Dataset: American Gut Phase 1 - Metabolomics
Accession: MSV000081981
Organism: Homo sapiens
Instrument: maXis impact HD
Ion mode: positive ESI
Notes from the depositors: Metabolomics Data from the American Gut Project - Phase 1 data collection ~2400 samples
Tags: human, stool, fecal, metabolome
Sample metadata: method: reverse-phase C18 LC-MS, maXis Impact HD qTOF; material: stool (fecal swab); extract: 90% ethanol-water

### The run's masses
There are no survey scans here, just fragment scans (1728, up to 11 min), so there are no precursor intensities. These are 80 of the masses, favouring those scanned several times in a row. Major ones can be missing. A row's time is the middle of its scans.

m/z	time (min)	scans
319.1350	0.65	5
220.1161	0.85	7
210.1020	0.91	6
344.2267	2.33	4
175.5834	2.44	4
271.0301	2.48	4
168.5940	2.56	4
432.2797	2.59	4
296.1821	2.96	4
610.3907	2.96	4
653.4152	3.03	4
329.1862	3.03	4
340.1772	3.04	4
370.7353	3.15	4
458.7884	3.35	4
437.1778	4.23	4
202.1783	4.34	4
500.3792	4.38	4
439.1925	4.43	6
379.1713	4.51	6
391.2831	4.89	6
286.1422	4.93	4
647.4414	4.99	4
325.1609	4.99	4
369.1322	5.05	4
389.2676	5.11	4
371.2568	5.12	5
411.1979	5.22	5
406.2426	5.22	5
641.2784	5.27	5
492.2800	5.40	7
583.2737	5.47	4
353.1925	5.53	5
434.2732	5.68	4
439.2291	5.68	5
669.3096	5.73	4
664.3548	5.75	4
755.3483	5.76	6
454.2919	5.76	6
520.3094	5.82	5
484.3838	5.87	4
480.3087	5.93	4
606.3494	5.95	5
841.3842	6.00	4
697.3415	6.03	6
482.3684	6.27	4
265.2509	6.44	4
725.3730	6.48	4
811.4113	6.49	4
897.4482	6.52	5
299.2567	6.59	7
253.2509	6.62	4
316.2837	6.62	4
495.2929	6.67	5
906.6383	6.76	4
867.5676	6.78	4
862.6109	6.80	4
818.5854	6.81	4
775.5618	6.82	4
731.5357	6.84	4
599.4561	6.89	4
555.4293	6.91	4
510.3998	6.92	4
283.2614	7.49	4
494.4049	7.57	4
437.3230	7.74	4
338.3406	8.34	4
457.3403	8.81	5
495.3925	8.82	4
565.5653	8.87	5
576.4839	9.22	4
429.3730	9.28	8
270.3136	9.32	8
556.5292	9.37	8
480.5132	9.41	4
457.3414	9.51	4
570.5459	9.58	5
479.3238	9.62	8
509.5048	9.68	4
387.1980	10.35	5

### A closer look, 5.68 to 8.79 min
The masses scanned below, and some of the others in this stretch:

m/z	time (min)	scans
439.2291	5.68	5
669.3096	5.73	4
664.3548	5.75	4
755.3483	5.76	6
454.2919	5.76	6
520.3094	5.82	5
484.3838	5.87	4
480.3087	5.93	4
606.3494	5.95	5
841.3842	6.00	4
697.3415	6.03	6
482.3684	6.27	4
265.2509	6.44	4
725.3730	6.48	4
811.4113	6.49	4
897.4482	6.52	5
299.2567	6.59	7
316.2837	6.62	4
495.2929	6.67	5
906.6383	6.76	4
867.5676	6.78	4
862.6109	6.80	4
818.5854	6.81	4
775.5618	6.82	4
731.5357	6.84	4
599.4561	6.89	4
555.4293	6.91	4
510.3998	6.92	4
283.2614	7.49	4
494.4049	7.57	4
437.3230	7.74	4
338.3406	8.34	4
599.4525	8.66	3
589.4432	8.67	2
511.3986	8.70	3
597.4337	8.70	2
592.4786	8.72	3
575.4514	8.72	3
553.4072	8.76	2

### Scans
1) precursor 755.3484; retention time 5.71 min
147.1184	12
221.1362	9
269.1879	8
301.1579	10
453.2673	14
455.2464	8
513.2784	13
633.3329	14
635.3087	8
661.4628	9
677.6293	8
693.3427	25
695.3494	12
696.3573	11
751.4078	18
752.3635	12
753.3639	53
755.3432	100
Ion formula probably C35H56NaO16+. This ion alone may not settle the call.

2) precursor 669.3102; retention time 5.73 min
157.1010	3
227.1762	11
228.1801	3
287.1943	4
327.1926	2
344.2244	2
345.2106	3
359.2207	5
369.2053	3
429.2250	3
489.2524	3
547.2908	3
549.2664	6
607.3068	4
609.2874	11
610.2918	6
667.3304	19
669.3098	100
Ion formula probably C31H50NaO14+. Estimated probability 0.71.
Peaks:
157.1010 C12H13+
327.1926 C19H28NaO3+
429.2250 C23H34NaO6+
489.2524 C20H41O13+
547.2908 C30H43O9+
607.3068 C30H48NaO11+ (loss of CH2O3)
609.2874 C29H46NaO12+ (loss of C2H4O2)
610.2918 C29H47NaO12+•
669.3098 C31H50NaO14+ precursor

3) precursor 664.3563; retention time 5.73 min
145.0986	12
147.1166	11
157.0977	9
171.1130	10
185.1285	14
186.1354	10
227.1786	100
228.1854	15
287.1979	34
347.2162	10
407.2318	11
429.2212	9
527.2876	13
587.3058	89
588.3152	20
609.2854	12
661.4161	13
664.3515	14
Ion formula probably C31H54NO14+. This ion alone may not settle the call. Estimated probability 0.70.
Peaks:
147.1166 C11H15+
227.1786 C17H23+
228.1854 C17H24+•
407.2318 C22H33NO6+•
527.2876 C30H41NO7+•
587.3058 C29H47O12+ (loss of C2H7NO2)
588.3152 C29H48O12+•
664.3515 C31H54NO14+ precursor

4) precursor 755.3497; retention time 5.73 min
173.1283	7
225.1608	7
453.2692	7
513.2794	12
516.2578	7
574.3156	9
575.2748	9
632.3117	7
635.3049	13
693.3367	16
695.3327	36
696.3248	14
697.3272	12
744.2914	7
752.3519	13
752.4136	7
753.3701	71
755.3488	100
Ion formula probably C35H56NaO16+. This ion alone may not settle the call.

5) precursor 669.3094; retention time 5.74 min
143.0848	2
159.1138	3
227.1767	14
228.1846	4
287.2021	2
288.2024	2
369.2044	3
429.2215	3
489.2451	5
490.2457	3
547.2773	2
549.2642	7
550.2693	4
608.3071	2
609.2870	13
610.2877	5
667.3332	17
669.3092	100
Ion formula probably C31H50NaO14+. Estimated probability 0.71.
Peaks:
143.0848 C11H11+
369.2044 C21H30NaO4+
429.2215 C23H34NaO6+
489.2451 C25H38NaO8+
549.2642 C27H42NaO10+
609.2870 C29H46NaO12+ (loss of C2H4O2)
669.3092 C31H50NaO14+ precursor

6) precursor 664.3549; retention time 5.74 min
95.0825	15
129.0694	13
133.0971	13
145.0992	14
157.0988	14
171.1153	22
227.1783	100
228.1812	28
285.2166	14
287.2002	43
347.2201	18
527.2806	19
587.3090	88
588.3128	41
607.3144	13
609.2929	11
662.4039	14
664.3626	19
Ion formula probably C31H54NO14+. This ion alone may not settle the call.

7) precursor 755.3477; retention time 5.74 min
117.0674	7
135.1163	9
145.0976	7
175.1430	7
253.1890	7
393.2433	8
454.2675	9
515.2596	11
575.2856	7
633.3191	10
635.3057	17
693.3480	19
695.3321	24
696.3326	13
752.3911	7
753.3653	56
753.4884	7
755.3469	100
Ion formula probably C35H56NaO16+. This ion alone may not settle the call.

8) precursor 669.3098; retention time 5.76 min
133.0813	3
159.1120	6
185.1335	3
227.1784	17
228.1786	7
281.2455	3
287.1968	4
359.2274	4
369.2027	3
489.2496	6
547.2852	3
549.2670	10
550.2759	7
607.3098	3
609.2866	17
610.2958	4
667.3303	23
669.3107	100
Ion formula probably C31H50NaO14+. Estimated probability 0.71.
Peaks:
227.1784 C17H23+
287.1968 C17H28NaO2+
369.2027 C21H30NaO4+
547.2852 C28H44NaO9+
607.3098 C30H48NaO11+ (loss of CH2O3)
609.2866 C29H46NaO12+ (loss of C2H4O2)
669.3107 C31H50NaO14+ precursor

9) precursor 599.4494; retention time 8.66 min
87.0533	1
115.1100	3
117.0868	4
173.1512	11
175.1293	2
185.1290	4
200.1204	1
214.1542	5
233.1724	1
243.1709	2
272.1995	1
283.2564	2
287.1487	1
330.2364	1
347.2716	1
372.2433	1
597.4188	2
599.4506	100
Ion formula probably C32H64NaO8+. This ion alone may not settle the call.

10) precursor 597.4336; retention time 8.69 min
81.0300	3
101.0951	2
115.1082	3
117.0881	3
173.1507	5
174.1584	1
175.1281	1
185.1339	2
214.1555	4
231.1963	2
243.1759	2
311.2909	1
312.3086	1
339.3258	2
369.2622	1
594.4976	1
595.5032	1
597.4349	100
Ion formula probably C32H62NaO8+. This ion alone may not settle the call.

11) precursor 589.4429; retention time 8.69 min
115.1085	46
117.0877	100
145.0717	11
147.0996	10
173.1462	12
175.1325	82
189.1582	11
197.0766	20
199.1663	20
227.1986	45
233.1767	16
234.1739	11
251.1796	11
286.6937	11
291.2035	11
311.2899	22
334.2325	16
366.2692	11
Ion formula probably C36H61O6+. A better scan would help confirm this. Much of the strong signal is not assigned to this ion.

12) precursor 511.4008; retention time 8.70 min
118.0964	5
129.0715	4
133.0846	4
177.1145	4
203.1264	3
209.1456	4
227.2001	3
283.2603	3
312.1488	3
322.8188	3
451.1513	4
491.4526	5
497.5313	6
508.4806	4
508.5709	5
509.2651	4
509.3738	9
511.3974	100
Small ions: 118.0964 C4H12N3O+. Formula: undetermined. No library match.

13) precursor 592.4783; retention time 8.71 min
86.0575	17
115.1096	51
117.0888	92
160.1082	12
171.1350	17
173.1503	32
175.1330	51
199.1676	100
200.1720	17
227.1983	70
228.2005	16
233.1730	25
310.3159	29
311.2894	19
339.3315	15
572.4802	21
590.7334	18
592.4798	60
Ion formula probably C32H66NO8+. A better scan would help confirm this.

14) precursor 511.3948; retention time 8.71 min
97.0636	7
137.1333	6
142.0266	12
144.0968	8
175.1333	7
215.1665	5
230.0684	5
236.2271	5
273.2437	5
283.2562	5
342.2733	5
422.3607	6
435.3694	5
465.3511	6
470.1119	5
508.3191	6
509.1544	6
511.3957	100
Ion formula probably C28H56NaO6+. A better scan would help confirm this.

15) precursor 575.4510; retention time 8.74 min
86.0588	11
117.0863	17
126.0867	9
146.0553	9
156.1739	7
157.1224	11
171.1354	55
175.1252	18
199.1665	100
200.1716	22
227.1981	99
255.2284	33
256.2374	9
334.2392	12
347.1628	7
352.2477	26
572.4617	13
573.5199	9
Ion formula probably C32H63O8+. A better scan would help confirm this. Much of the strong signal is not assigned to this ion.

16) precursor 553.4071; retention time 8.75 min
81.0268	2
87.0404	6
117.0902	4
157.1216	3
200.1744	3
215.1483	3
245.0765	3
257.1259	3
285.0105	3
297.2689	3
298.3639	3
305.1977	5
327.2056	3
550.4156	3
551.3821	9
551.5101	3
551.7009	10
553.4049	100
Ion formula probably C30H58NaO7+. A better scan would help confirm this.

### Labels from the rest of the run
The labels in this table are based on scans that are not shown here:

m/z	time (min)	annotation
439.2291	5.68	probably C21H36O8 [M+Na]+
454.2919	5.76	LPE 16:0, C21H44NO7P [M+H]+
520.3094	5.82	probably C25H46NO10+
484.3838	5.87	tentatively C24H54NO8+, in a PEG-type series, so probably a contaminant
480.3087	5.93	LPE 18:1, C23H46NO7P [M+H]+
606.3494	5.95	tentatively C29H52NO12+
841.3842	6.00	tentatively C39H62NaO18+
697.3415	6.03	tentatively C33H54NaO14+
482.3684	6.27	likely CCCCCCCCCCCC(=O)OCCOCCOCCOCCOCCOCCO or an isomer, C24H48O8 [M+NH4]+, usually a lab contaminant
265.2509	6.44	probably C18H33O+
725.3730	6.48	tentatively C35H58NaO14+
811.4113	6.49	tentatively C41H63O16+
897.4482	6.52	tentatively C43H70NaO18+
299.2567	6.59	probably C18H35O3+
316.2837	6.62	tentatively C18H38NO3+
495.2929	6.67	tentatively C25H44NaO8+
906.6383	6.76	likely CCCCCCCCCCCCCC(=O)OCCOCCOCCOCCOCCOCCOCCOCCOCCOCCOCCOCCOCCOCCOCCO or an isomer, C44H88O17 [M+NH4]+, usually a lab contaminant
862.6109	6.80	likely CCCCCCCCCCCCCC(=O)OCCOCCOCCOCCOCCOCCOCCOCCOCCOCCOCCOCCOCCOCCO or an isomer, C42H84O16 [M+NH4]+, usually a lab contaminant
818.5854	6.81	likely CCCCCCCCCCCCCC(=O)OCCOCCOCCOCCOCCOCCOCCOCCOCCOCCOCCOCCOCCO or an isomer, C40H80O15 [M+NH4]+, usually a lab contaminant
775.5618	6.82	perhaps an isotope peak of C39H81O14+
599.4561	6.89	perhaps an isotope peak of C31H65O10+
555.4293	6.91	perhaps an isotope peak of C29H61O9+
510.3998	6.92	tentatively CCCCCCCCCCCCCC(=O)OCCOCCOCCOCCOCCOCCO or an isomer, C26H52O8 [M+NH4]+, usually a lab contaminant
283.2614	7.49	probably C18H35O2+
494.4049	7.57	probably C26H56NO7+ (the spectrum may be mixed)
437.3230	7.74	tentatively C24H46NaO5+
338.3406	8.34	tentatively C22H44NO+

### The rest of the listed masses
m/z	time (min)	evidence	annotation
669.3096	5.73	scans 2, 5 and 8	tentatively C31H50NaO14+
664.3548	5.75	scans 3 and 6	tentatively C31H54NO14+
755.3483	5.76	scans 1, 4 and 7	tentatively C35H56NaO16+
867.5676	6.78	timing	probably [M+Na]+ of the molecule that gives 862.6109 (C42H84O16), usually a lab contaminant
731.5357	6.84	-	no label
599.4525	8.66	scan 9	tentatively C32H64NaO8+
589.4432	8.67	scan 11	tentatively C36H61O6+ (the spectrum may be mixed)
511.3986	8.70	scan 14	tentatively C28H56NaO6+
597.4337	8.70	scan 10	tentatively C32H62NaO8+
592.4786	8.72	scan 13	tentatively C32H66NO8+
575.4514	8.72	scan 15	tentatively C32H63O8+ (the spectrum may be mixed)
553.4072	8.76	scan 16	tentatively C30H58NaO7+

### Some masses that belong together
- At 6.80 min, 2 masses probably come from one molecule, likely CCCCCCCCCCCCCC(=O)OCCOCCOCCOCCOCCOCCOCCOCCOCCOCCOCCOCCOCCOCCO or an isomer (C42H84O16), usually a lab contaminant: 862.6109 [M+NH4]+ and 867.5676 [M+Na]+.